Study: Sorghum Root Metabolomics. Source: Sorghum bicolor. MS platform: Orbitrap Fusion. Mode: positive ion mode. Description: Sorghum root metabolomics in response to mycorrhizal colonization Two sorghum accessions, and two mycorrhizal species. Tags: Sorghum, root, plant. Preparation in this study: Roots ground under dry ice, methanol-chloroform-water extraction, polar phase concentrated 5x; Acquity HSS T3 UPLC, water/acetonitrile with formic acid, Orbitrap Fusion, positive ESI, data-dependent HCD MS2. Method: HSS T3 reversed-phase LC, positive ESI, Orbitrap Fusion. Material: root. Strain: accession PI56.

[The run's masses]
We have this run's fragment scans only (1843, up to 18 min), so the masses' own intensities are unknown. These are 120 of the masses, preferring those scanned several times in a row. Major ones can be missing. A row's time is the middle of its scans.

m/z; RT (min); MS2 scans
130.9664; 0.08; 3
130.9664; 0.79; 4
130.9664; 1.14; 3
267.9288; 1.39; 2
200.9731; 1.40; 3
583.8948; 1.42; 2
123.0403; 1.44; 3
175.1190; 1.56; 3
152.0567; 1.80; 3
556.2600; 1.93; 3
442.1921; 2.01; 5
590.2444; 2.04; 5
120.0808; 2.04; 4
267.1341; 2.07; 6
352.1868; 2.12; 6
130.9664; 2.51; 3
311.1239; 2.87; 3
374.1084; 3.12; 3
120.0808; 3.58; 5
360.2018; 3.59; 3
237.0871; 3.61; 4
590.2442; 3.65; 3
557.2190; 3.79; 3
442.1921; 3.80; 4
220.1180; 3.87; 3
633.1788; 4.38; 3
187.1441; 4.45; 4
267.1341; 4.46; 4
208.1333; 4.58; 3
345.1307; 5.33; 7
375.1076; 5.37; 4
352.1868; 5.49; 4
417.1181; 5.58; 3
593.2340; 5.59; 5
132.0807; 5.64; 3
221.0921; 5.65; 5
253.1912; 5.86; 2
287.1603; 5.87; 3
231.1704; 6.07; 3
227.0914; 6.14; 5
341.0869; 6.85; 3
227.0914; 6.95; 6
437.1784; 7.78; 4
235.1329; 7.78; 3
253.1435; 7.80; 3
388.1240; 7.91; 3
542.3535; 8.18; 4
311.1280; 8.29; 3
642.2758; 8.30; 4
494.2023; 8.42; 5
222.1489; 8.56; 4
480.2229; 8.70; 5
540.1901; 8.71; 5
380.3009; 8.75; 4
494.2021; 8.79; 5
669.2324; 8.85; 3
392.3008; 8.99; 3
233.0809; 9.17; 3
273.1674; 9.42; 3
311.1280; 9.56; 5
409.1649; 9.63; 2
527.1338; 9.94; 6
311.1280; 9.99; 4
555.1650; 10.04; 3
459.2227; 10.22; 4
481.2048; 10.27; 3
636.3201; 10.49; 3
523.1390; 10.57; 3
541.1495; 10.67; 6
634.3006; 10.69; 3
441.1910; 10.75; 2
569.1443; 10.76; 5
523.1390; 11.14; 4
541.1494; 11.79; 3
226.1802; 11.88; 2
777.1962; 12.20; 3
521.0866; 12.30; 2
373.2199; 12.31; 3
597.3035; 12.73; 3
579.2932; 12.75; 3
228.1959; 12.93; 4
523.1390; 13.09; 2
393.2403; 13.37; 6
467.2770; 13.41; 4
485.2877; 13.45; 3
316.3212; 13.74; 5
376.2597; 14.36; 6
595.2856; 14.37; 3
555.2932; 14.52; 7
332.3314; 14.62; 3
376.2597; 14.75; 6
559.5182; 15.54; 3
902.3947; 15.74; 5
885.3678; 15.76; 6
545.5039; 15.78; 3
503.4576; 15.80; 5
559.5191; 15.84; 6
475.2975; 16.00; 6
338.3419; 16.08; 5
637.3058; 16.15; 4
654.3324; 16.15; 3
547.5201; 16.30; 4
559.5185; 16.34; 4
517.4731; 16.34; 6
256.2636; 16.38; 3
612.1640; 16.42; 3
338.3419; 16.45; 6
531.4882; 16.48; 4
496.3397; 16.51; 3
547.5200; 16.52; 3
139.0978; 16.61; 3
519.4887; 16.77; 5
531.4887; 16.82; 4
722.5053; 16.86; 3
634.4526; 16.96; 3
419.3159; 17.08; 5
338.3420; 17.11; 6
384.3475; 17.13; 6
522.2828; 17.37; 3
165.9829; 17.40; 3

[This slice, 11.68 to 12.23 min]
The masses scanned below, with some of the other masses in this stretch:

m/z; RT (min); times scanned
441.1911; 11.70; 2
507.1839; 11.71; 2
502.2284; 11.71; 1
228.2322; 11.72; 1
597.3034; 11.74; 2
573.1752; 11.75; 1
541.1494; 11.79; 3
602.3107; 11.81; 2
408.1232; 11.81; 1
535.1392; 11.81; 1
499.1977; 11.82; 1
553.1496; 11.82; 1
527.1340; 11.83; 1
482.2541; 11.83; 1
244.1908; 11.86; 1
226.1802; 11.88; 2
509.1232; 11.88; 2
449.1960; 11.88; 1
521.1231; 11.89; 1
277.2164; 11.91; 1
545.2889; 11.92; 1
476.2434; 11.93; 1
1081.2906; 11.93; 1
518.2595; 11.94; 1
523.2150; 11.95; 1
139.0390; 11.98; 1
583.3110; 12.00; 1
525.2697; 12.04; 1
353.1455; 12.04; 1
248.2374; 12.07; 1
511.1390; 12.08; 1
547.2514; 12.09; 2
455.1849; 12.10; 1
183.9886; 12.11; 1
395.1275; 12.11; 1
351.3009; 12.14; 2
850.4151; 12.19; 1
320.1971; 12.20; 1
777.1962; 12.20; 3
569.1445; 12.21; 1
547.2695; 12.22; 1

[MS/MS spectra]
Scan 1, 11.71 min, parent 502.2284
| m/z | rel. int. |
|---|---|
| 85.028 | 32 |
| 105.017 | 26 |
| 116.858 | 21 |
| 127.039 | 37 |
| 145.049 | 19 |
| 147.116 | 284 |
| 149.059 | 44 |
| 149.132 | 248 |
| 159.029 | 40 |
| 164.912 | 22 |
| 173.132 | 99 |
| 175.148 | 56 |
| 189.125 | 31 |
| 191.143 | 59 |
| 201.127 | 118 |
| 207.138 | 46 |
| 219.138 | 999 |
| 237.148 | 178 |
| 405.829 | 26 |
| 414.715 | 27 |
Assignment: Ion C23H36NO11+, likely [M+NH4]+ of C23H32O11; structure open. Confidence 0.98.
Peak assignments:
  m/z 237.148 C14H21O3+
  m/z 219.138 C14H19O2+
  m/z 201.127 C14H17O+
  m/z 191.143 C13H19O+
  m/z 175.148 C13H19+
  m/z 173.132 C13H17+
  m/z 159.029 C6H7O5+
  m/z 149.132 C11H17+
  m/z 149.059 C9H9O2+
  m/z 147.116 C11H15+

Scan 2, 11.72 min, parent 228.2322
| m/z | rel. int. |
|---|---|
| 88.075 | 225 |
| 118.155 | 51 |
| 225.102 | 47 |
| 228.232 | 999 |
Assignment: Ion C14H30NO+, likely [M+H]+ of C14H29NO; structure open. Confidence 0.92.
Chance of each structure for C14H29NO [M+H]+:
  Tetradecanamide, CCCCCCCCCCCCCC(N)=O: 34%
  other: 66%
Peak assignments:
  m/z 228.232 C14H30NO+ (precursor)
  m/z 88.075 C4H10NO+

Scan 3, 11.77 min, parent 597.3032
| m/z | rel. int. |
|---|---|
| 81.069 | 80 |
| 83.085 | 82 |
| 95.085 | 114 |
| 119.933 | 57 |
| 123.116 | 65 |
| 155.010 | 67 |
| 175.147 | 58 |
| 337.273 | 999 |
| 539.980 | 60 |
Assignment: [M+H]+ of LPI 18:2, C27H49O12P. Confidence 0.90.
Peak assignments:
  m/z 337.273 C21H37O3+
  m/z 175.147 C13H19+
  m/z 155.010 C3H8O5P+
  m/z 123.116 C9H15+
  m/z 95.085 C7H11+
  m/z 83.085 C6H11+
  m/z 81.069 C6H9+

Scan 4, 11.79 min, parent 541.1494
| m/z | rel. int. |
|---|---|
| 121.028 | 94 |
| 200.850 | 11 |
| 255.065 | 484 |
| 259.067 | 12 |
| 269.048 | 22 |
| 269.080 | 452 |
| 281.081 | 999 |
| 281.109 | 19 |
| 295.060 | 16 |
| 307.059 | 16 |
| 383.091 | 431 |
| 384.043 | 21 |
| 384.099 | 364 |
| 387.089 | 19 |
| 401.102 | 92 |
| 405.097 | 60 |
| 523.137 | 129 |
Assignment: Ion C23H27ClFN4O8+; neutral C23H26ClFN4O8, RDBE 12; structure open.
Peak assignments:
  m/z 523.137 C23H25ClFN4O7+ (loss of H2O)

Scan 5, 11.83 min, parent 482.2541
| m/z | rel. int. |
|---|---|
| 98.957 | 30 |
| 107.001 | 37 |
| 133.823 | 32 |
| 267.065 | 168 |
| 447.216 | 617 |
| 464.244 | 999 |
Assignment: Best ion formula, uncertain: C28H36NO6+.

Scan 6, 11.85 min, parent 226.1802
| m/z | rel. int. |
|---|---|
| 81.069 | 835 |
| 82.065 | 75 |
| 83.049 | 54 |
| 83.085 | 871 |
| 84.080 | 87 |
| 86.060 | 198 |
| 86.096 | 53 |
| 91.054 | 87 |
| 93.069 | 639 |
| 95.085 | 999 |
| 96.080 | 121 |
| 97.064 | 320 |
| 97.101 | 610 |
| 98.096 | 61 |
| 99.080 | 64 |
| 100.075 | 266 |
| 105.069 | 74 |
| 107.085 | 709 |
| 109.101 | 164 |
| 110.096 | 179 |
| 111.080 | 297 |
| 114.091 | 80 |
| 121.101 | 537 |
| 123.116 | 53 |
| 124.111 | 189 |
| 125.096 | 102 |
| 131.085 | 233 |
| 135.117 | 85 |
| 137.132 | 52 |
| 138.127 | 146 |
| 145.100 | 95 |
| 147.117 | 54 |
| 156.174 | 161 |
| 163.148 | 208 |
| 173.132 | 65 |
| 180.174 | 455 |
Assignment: Level 3: related to the [M+H-H2O]+ ion of Brassylic acid, O=C(O)CCCCCCCCCCCC(=O)O, with +HN -O (-0.9840 Da). Ion formula C13H24NO2+. Probably O replaced by NH (such as acid to amide); the site is not known. The link is tentative.
Peak assignments:
  m/z 180.174 C12H22N+ (loss of CH2O2)
  m/z 173.132 C13H17+ (loss of 2 H2O + NH3)
  m/z 163.148 C12H19+ (loss of CH5NO2)
  m/z 147.117 C11H15+
  m/z 145.100 C11H13+
  m/z 138.127 C9H16N+ (loss of C4H8O2)
  m/z 137.132 C10H17+ (loss of C3H7NO2)
  m/z 135.117 C10H15+ (loss of C3H9NO2)
  m/z 131.085 C10H11+
  m/z 125.096 C8H13O+
  m/z 124.111 C8H14N+
  m/z 123.116 C9H15+
  m/z 121.101 C9H13+
  m/z 114.091 C6H12NO+
  m/z 111.080 C7H11O+
  m/z 110.096 C7H12N+
  m/z 109.101 C8H13+
  m/z 107.085 C8H11+
  m/z 105.069 C8H9+
  m/z 100.075 C5H10NO+
  m/z 99.080 C6H11O+
  m/z 98.096 C6H12N+
  m/z 97.101 C7H13+
  m/z 97.064 C6H9O+
  m/z 96.080 C6H10N+
  m/z 95.085 C7H11+
  m/z 93.069 C7H9+
  m/z 91.054 C7H7+
  m/z 84.080 C5H10N+
  m/z 83.085 C6H11+
  m/z 83.049 C5H7O+
  m/z 82.065 C5H8N+
  m/z 81.069 C6H9+

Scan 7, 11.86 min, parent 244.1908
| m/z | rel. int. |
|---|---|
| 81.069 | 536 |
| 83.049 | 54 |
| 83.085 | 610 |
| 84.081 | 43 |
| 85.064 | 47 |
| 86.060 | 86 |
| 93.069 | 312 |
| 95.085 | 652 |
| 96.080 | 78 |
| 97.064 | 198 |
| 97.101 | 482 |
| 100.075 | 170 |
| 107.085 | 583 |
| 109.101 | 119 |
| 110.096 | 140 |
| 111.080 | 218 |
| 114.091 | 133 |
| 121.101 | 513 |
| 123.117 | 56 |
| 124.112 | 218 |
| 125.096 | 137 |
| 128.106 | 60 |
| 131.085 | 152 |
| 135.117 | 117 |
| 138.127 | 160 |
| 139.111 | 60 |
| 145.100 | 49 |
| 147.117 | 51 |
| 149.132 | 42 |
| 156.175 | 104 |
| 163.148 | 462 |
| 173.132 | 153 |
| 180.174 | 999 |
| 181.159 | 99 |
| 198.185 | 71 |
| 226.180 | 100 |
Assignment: The ion is C13H26NO3+. Confidence 1.00. Class: Fatty Acyls.
Peak assignments:
  m/z 226.180 C13H24NO2+ (loss of H2O)
  m/z 198.185 C12H24NO+ (loss of CH2O2)
  m/z 181.159 C12H21O+ (loss of CH5NO2)
  m/z 180.174 C12H22N+ (loss of CH2O2 + H2O)
  m/z 173.132 C13H17+
  m/z 163.148 C12H19+
  m/z 156.175 C10H22N+ (loss of C3H4O3)
  m/z 149.132 C11H17+
  m/z 147.117 C11H15+
  m/z 145.100 C11H13+
  m/z 139.111 C9H15O+
  m/z 138.127 C9H16N+
  m/z 135.117 C10H15+
  m/z 131.085 C10H11+
  m/z 128.106 C7H14NO+
  m/z 125.096 C8H13O+
  m/z 124.112 C8H14N+
  m/z 123.117 C9H15+
  m/z 121.101 C9H13+
  m/z 114.091 C6H12NO+
  m/z 111.080 C7H11O+
  m/z 110.096 C7H12N+
  m/z 109.101 C8H13+
  m/z 107.085 C8H11+
  m/z 100.075 C5H10NO+
  m/z 97.101 C7H13+
  m/z 97.064 C6H9O+
  m/z 96.080 C6H10N+
  m/z 95.085 C7H11+
  m/z 93.069 C7H9+
  m/z 86.060 C4H8NO+
  m/z 85.064 C5H9O+
  m/z 84.081 C5H10N+
  m/z 83.085 C6H11+
  m/z 83.049 C5H7O+
  m/z 81.069 C6H9+

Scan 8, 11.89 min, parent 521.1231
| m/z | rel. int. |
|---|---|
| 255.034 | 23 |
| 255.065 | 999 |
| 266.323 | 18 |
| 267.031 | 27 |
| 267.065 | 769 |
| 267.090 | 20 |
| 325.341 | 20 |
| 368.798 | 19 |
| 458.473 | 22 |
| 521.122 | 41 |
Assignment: Best ion formula, uncertain: C31H21O8+. Confidence 0.71.
Peak assignments:
  m/z 521.122 C31H21O8+ (precursor)
  m/z 267.065 C16H11O4+
  m/z 255.065 C15H11O4+

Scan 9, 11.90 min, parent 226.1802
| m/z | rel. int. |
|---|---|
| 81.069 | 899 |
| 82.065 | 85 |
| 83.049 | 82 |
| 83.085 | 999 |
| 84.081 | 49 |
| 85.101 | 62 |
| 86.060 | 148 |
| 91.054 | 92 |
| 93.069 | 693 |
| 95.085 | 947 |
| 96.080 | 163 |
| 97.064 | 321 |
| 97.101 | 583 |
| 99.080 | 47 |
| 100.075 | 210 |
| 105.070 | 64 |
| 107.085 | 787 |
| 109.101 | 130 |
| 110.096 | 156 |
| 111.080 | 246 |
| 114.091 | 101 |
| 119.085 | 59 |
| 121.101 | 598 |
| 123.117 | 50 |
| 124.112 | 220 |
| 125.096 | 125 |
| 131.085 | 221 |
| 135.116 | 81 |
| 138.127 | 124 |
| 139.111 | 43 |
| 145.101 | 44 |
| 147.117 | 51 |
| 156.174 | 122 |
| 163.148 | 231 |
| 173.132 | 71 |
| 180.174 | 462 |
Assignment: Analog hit: Brassylic acid | O=C(O)CCCCCCCCCCCC(=O)O | [M+H-H2O]+ | delta -0.9840 | +HN -O. Ion formula C13H24NO2+. Likely change: O replaced by NH (such as acid to amide). The formula is firmer than the structure.
Peak assignments:
  m/z 180.174 C12H22N+ (loss of CH2O2)
  m/z 173.132 C13H17+ (loss of 2 H2O + NH3)
  m/z 163.148 C12H19+ (loss of CH5NO2)
  m/z 147.117 C11H15+
  m/z 145.101 C11H13+
  m/z 139.111 C9H15O+ (loss of C4H9NO)
  m/z 138.127 C9H16N+ (loss of C4H8O2)
  m/z 135.116 C10H15+ (loss of C3H9NO2)
  m/z 131.085 C10H11+
  m/z 125.096 C8H13O+
  m/z 124.112 C8H14N+
  m/z 123.117 C9H15+
  m/z 121.101 C9H13+
  m/z 119.085 C9H11+
  m/z 114.091 C6H12NO+
  m/z 111.080 C7H11O+
  m/z 110.096 C7H12N+
  m/z 109.101 C8H13+
  m/z 107.085 C8H11+
  m/z 105.070 C8H9+
  m/z 100.075 C5H10NO+
  m/z 99.080 C6H11O+
  m/z 97.101 C7H13+
  m/z 97.064 C6H9O+
  m/z 96.080 C6H10N+
  m/z 95.085 C7H11+
  m/z 93.069 C7H9+
  m/z 91.054 C7H7+
  m/z 85.101 C6H13+
  m/z 84.081 C5H10N+
  m/z 83.085 C6H11+
  m/z 83.049 C5H7O+
  m/z 82.065 C5H8N+
  m/z 81.069 C6H9+

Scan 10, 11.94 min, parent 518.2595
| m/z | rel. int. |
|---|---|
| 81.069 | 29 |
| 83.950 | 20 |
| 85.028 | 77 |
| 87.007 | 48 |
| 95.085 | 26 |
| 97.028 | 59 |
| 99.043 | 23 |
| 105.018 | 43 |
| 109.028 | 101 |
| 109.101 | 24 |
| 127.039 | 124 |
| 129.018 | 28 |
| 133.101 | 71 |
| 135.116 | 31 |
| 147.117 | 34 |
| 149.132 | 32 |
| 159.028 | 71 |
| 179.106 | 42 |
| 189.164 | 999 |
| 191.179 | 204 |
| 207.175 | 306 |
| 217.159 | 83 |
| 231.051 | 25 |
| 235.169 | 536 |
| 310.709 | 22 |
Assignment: Ion C24H40NO11+, likely [M+NH4]+ of C24H36O11; structure open. Confidence 0.99.
Peak assignments:
  m/z 235.169 C15H23O2+
  m/z 207.175 C14H23O+
  m/z 191.179 C14H23+
  m/z 189.164 C14H21+
  m/z 179.106 C11H15O2+
  m/z 159.028 C6H7O5+
  m/z 133.101 C10H13+
  m/z 127.039 C6H7O3+
  m/z 109.028 C6H5O2+
  m/z 105.018 C3H5O4+
  m/z 97.028 C5H5O2+
  m/z 87.007 C3H3O3+
  m/z 85.028 C4H5O2+

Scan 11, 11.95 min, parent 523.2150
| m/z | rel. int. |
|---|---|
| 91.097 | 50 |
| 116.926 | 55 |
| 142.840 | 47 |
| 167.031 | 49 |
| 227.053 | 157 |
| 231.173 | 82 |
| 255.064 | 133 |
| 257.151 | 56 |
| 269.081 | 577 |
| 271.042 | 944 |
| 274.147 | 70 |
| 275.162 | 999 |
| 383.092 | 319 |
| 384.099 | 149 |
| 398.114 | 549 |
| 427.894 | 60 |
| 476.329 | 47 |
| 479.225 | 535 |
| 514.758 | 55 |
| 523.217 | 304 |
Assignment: Comes out with scan 10, and together they fit one molecule, C24H36O11, as [M+NH4]+ there and [M+Na]+ here. That would make the ion C24H36NaO11+.
Peak assignments:
  m/z 523.217 C24H36NaO11+ (precursor)
  m/z 275.162 C15H24NaO3+
  m/z 271.042 C9H12NaO8+
  m/z 269.081 C16H13O4+
  m/z 257.151 C15H22NaO2+
  m/z 255.064 C15H11O4+
  m/z 231.173 C16H23O+
  m/z 167.031 C6H8NaO4+

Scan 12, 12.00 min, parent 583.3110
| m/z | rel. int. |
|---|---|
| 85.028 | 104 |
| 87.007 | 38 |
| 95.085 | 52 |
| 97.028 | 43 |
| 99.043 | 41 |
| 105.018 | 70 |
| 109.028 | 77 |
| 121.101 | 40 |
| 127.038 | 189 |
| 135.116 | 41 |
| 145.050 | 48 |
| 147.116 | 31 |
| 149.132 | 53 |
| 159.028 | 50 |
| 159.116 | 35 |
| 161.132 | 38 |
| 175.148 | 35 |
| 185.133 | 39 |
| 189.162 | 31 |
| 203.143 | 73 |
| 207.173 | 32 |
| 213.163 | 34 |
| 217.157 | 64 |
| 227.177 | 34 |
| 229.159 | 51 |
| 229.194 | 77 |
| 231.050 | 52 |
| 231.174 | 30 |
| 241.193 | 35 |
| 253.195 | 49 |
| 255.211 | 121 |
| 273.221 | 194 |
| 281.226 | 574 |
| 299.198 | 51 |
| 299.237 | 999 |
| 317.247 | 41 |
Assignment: Ion C30H47O11+, likely [M+H]+ of C30H46O11; structure open. Confidence 0.95. Class: Steroids and steroid derivatives.
Peak assignments:
  m/z 317.247 C21H33O2+
  m/z 299.237 C21H31O+
  m/z 299.198 C20H27O2+
  m/z 281.226 C21H29+
  m/z 273.221 C19H29O+
  m/z 255.211 C19H27+
  m/z 253.195 C19H25+
  m/z 231.050 C9H11O7+
  m/z 229.194 C17H25+
  m/z 229.159 C16H21O+
  m/z 217.157 C15H21O+
  m/z 203.143 C14H19O+
  m/z 159.028 C6H7O5+
  m/z 149.132 C11H17+
  m/z 145.050 C6H9O4+
  m/z 135.116 C10H15+
  m/z 127.038 C6H7O3+
  m/z 121.101 C9H13+
  m/z 109.028 C6H5O2+
  m/z 105.018 C3H5O4+
  m/z 99.043 C5H7O2+
  m/z 97.028 C5H5O2+
  m/z 95.085 C7H11+
  m/z 85.028 C4H5O2+

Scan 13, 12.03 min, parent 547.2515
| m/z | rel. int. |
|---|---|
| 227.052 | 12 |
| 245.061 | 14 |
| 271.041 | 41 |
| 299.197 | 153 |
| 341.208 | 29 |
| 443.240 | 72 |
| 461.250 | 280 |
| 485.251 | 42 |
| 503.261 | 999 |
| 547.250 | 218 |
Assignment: Level 3: related to the [M+Na]+ ion of a known compound, C=C1CCC2C(C)(COC3OC(COC(=O)CC(=O)O)C(O)C(O)C3O)CCCC2(C)C1CCC1=CCOC1=O, with -C2H2O (-42.0106 Da). So [M+Na]+ of C27H40O10. The formula is firmer than the structure.
Peak assignments:
  m/z 547.250 C27H40NaO10+ (precursor)
  m/z 503.261 C26H40NaO8+ (loss of CO2)
  m/z 485.251 C26H38NaO7+ (loss of CH2O3)
  m/z 461.250 C24H38NaO7+ (loss of C3H2O3)
  m/z 443.240 C26H35O6+
  m/z 341.208 C20H30NaO3+
  m/z 299.197 C18H28NaO2+
  m/z 271.041 C9H12NaO8+
  m/z 227.052 C8H12NaO6+

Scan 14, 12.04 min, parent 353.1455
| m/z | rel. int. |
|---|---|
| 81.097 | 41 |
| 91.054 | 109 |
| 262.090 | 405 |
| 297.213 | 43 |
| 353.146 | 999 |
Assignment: The ion is C25H22P+. Confidence 0.91. Class: Benzene and substituted derivatives.
Peak assignments:
  m/z 353.146 C25H22P+ (precursor)
  m/z 262.090 C18H15P+•

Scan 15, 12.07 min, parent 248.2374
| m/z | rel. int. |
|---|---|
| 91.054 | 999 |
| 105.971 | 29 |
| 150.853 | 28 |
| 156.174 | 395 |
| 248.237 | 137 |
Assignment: The ion is C17H30N+. Confidence 0.99. Class: Benzene and substituted derivatives.
Peak assignments:
  m/z 248.237 C17H30N+ (precursor)
  m/z 156.174 C10H22N+ (loss of C7H8)
  m/z 91.054 C7H7+

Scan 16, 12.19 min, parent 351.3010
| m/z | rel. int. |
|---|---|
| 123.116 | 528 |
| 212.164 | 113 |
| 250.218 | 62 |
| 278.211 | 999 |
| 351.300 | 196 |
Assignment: Ion C21H39N2O2+, likely [M+H]+ of C21H38N2O2; structure open. Confidence 0.94.
Chance of each structure for C21H38N2O2 [M+H]+:
  CCCCCCCCC1CC(=O)N(C2CC(C)(C)NC(C)(C)C2)C1=O: 23%
  CCC1C(=O)N(C2CC(C)(C)NC(C)(C)C2)C(=O)C1C(C)(CC)CC: 5%
  CCC(C)(C)CC1C(=O)N(C2CC(C)(C)NC(C)(C)C2)C(=O)C1(C)C: 4%
  other: 68%
Peak assignments:
  m/z 351.300 C21H39N2O2+ (precursor)
  m/z 278.211 C17H28NO2+ (loss of C4H11N)
  m/z 212.164 C12H22NO2+
  m/z 123.116 C9H15+

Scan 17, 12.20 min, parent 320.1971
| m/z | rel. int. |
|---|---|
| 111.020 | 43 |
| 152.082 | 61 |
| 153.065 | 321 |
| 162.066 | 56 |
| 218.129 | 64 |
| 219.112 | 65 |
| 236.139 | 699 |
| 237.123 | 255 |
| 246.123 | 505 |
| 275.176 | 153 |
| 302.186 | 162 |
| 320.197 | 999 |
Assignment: Ion C17H26N3O3+, likely [M+H]+ of C17H25N3O3; structure open. Confidence 0.87.
Peak assignments:
  m/z 320.197 C17H26N3O3+ (precursor)
  m/z 302.186 C17H24N3O2+ (loss of H2O)
  m/z 246.123 C13H16N3O2+ (loss of C4H10O)
  m/z 237.123 C12H17N2O3+ (loss of C5H9N)
  m/z 236.139 C12H18N3O2+ (loss of C5H8O)
  m/z 219.112 C12H15N2O2+
  m/z 162.066 C8H8N3O+
  m/z 153.065 C7H9N2O2+

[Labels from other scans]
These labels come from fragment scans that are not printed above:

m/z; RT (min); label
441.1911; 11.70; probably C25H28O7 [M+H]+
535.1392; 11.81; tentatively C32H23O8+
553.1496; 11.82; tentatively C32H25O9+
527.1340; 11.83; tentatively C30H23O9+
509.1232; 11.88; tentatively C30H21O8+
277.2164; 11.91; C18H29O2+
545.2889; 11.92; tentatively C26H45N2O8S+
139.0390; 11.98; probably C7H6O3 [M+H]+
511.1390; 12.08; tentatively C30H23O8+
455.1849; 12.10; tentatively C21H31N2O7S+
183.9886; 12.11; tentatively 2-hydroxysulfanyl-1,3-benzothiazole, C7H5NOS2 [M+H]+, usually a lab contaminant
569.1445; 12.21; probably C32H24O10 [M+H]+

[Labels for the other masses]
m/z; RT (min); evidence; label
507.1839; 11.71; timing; probably [M+Na]+ of the molecule that gives 502.2284 (C23H32O11)
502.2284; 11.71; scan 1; probably C23H32O11 [M+NH4]+
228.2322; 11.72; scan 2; probably C14H29NO [M+H]+
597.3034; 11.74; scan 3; LPI 18:2, C27H49O12P [M+H]+
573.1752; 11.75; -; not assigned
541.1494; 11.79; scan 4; C23H27ClFN4O8+
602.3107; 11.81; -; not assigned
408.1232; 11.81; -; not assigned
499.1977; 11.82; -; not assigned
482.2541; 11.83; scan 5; tentatively C28H36NO6+
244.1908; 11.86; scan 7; C13H26NO3+
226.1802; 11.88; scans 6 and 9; C13H24NO2+
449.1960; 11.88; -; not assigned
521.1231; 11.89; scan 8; tentatively C31H21O8+
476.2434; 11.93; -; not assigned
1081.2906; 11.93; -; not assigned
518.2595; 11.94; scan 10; probably C24H36O11 [M+NH4]+
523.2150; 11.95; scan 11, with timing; probably [M+Na]+ of the molecule that gives 518.2595 (C24H36O11)
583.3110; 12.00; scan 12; probably C30H46O11 [M+H]+
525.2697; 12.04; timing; probably [M+H]+ of the molecule that gives 547.2514 (C27H40O10)
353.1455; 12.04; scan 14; C25H22P+
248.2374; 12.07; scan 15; C17H30N+
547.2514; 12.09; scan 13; probably C27H40O10 [M+Na]+
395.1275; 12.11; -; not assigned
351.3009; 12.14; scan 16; probably C21H38N2O2 [M+H]+
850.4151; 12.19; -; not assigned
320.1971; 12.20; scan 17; probably C17H25N3O3 [M+H]+
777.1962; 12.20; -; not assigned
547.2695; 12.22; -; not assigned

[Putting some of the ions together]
- At 11.71 min, 2 masses probably come from one molecule, C23H32O11: 502.2284 [M+NH4]+ and 507.1839 [M+Na]+.
- At 11.94 min, 2 masses probably come from one molecule, C24H36O11: 518.2595 [M+NH4]+ and 523.2150 [M+Na]+.
- At 12.09 min, 2 masses probably come from one molecule, C27H40O10: 547.2514 [M+Na]+ and 525.2697 [M+H]+.